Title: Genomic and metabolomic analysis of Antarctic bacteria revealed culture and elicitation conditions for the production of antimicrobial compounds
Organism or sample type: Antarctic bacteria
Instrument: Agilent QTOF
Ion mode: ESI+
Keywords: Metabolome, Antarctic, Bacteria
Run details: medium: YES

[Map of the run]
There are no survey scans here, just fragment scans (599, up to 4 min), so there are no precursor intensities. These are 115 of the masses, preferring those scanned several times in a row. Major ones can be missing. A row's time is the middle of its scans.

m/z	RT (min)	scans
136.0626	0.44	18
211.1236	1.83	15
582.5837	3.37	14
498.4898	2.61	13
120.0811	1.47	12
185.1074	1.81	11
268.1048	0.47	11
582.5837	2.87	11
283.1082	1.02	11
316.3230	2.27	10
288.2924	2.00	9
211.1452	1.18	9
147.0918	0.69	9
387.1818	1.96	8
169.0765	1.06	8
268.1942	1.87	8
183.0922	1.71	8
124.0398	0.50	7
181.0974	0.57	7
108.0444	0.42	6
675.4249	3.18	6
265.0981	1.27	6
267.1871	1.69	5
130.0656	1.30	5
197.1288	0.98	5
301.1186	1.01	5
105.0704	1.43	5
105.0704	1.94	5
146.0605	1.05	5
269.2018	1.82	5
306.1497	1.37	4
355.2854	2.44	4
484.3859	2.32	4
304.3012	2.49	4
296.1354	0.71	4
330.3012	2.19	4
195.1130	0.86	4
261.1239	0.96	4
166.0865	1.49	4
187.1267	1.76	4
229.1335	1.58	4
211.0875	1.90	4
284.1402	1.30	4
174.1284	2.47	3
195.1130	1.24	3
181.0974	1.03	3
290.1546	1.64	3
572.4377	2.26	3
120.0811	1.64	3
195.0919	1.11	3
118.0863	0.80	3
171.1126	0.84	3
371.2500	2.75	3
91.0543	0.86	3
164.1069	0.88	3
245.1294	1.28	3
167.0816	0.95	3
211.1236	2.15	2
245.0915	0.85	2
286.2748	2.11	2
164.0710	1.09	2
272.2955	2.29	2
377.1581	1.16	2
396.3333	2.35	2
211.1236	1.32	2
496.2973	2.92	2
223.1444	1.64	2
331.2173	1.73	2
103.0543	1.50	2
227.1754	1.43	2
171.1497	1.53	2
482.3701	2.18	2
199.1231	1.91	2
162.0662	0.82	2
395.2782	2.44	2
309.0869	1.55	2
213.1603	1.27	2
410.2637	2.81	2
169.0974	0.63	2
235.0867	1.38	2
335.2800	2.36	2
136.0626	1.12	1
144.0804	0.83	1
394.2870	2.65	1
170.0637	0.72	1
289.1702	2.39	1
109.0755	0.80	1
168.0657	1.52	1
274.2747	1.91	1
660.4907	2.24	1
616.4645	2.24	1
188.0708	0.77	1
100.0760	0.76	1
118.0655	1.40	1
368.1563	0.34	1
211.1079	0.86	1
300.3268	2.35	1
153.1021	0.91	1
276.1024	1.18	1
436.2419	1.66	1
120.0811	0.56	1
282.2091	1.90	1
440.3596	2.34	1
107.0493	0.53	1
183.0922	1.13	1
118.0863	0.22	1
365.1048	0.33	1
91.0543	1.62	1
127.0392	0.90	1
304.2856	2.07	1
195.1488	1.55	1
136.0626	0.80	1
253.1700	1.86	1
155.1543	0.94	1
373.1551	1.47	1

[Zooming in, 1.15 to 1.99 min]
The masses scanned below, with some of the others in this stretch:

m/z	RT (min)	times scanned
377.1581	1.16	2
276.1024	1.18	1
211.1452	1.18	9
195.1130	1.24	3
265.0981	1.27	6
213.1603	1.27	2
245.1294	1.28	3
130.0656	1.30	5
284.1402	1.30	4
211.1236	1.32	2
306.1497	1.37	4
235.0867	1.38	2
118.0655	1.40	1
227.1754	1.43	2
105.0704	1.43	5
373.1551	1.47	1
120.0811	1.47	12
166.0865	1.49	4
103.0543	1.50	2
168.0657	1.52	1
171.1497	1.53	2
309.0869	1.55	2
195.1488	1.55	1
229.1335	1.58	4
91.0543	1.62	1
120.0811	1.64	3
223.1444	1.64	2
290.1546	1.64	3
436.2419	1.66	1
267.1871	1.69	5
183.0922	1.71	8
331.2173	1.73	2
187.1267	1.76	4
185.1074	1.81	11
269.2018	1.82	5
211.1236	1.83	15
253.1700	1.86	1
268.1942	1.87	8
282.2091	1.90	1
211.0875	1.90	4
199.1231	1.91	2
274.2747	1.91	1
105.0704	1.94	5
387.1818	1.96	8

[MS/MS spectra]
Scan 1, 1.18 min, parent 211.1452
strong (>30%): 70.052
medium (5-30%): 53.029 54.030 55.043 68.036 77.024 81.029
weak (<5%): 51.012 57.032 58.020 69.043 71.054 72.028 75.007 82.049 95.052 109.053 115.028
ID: Ion formula probably C11H19N2O2+. A better scan would help confirm this.
Annotated peaks: 57.032 C3H5O+

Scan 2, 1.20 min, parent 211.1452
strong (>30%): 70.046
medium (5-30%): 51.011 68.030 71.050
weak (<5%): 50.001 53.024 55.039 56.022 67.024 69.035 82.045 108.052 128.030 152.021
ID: Ion formula probably C11H19N2O2+. Much of the strong signal is not assigned to this ion.

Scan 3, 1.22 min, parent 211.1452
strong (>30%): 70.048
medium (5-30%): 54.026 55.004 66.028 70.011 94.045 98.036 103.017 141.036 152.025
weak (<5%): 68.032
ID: Ion formula probably C11H19N2O2+. A better scan would help confirm this. Much of the strong signal is not assigned to this ion.

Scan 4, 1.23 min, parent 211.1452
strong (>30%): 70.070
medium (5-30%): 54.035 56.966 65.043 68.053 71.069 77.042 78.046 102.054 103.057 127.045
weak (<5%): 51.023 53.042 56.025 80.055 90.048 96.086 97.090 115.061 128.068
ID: Ion formula probably C11H19N2O2+. A better scan would help confirm this. Much of the strong signal is not assigned to this ion.

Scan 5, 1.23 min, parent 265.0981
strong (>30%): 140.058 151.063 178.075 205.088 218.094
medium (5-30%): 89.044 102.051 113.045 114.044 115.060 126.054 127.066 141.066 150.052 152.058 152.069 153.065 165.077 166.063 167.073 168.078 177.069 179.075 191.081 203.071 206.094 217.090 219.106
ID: Likely formula C16H12N2O2 ([M+H]+, ion C16H13N2O2+). A better scan would help confirm this.
Ranked candidates for C16H12N2O2 [M+H]+: Perlolyrine, OCc1ccc(-c2nccc3c2[nH]c2ccccc23)o1: 0.17; none of these: 0.83
Annotated peaks: 126.054 C6H8NO2+; 177.069 C14H9+

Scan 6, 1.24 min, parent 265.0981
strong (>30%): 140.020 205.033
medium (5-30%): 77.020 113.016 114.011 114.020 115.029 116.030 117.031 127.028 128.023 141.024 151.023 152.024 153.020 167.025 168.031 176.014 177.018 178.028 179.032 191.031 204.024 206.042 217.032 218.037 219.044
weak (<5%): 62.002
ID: Ion formula probably C16H13N2O2+. A better scan would help confirm this. Much of the strong signal is not assigned to this ion.

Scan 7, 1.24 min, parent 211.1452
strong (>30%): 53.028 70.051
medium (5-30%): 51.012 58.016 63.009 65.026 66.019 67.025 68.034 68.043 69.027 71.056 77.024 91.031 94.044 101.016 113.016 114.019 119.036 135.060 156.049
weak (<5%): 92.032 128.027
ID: Ion formula probably C11H19N2O2+. A better scan would help confirm this. Much of the strong signal is not assigned to this ion.

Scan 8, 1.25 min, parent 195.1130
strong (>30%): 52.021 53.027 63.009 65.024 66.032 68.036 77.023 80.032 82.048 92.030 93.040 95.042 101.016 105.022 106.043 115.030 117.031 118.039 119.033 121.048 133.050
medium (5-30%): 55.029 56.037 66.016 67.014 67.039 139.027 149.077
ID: Low-mass fragments fit 55.029 C2H3N2+. No confident formula. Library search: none.

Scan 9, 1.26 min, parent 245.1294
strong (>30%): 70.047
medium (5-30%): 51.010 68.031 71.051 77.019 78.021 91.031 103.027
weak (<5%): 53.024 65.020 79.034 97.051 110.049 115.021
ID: Ion formula probably C14H17N2O2+. A better scan would help confirm this. Much of the strong signal is not assigned to this ion.

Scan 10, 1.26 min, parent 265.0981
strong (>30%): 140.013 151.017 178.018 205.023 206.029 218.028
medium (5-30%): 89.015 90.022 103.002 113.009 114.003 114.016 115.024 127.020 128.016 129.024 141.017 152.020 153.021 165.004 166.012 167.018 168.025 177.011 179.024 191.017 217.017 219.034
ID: Ion formula probably C16H13N2O2+. A better scan would help confirm this. Much of the strong signal is not assigned to this ion.

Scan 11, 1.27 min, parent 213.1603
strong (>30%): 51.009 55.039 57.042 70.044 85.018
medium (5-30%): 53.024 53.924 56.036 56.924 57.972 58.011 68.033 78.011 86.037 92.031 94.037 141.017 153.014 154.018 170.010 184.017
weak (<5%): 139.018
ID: Ion formula probably C11H21N2O2+. A better scan would help confirm this. Much of the strong signal is not assigned to this ion.

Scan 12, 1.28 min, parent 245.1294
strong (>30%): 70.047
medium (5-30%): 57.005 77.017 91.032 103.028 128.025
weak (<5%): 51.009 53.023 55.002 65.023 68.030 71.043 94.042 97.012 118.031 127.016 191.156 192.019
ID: Ion formula probably C14H17N2O2+. A better scan would help confirm this. Much of the strong signal is not assigned to this ion.

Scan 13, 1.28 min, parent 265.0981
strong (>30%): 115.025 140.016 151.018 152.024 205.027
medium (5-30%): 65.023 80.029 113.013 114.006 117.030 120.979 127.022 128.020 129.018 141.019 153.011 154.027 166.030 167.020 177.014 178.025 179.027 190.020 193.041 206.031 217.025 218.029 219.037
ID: The ion is C16H13N2O2+. A better scan would help confirm this. Much of the strong signal is not assigned to this ion.

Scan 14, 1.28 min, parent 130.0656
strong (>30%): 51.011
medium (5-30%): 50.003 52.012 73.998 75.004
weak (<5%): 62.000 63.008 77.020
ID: Likely Quinoline, c1ccc2ncccc2c1 (C9H7N, [M+H]+).
Ranked candidates for C9H7N [M+H]+: Quinoline, c1ccc2ncccc2c1: 0.74; Isoquinoline, c1ccc2cnccc2c1: 0.06; none of these: 0.20
Annotated peaks: 50.003 C3N+

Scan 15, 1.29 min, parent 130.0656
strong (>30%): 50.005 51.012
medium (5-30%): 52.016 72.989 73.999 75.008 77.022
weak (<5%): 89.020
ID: Ion formula probably C9H8N+. Much of the strong signal is not assigned to this ion.

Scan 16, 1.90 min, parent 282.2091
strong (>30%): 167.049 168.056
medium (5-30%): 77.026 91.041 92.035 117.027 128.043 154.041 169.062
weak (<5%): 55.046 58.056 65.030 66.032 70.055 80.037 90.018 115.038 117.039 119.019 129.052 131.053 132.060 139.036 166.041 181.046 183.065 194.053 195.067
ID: Reads as siloxane background ion.

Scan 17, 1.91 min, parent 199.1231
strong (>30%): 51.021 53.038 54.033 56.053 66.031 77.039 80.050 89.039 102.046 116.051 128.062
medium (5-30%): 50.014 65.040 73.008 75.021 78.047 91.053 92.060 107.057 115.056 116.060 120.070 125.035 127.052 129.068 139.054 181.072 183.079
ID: Ion formula probably C13H15N2+.
Annotated peaks: 53.038 C4H5+; 54.033 C3H4N+; 77.039 C6H5+; 80.050 C5H6N+; 89.039 C7H5+; 91.053 C7H7+; 116.051 C8H6N+; 139.054 C11H7+

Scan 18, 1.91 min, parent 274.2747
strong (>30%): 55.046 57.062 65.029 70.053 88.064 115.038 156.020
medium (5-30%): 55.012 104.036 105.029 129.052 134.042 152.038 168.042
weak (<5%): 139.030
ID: Ion formula probably C16H36NO2+. A better scan would help confirm this. Much of the strong signal is not assigned to this ion.

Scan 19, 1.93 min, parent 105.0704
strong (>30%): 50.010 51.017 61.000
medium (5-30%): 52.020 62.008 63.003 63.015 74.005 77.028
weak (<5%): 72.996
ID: The ion is C8H9+. Much of the strong signal is not assigned to this ion.

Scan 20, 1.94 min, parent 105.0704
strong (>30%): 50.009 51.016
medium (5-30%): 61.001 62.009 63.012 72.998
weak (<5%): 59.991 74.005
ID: The ion is C8H9+. Much of the strong signal is not assigned to this ion.

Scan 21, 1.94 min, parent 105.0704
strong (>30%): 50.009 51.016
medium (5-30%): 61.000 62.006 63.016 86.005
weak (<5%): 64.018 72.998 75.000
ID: The ion is C8H9+. Much of the strong signal is not assigned to this ion.

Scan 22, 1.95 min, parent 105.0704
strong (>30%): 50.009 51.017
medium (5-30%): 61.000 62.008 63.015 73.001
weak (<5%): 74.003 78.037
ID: The ion is C8H9+. Much of the strong signal is not assigned to this ion.

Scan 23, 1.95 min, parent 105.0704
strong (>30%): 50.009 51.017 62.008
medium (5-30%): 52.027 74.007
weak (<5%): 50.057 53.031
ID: The ion is C8H9+. Much of the strong signal is not assigned to this ion.

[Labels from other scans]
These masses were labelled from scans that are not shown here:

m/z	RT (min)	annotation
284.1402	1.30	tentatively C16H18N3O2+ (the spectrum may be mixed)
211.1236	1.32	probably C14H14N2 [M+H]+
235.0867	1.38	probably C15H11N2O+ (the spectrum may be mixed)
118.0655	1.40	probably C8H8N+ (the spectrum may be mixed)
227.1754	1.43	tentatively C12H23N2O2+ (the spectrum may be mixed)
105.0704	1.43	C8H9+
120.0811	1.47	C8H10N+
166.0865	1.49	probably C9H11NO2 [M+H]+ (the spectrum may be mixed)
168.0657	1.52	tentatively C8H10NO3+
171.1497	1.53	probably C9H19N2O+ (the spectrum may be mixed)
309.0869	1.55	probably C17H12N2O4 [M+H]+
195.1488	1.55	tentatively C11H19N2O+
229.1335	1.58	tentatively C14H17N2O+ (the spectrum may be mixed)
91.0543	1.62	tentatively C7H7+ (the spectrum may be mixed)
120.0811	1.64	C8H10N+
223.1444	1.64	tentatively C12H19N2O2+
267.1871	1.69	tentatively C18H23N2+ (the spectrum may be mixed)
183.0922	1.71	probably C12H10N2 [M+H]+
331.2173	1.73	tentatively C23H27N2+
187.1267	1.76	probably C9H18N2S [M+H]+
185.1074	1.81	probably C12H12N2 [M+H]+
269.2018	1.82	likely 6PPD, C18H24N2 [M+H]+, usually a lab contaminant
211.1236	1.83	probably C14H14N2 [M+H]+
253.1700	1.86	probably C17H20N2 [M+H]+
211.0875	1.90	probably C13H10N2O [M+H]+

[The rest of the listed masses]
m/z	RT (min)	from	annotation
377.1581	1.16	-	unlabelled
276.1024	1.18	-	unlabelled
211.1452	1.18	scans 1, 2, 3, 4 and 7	tentatively C11H19N2O2+
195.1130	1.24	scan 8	unlabelled
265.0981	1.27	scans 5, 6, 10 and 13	probably C16H12N2O2 [M+H]+
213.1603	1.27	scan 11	tentatively C11H21N2O2+ (the spectrum may be mixed)
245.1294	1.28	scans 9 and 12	tentatively C14H17N2O2+ (the spectrum may be mixed)
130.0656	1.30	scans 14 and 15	likely Quinoline, C9H7N [M+H]+
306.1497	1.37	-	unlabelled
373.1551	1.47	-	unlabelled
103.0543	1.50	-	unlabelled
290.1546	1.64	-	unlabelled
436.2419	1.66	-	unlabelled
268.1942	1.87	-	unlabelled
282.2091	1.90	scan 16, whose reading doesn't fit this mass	unlabelled
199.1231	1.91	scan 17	tentatively C13H15N2+
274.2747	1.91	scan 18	tentatively C16H36NO2+ (the spectrum may be mixed)
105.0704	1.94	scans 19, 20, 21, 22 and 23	probably C8H9+ (the spectrum may be mixed)
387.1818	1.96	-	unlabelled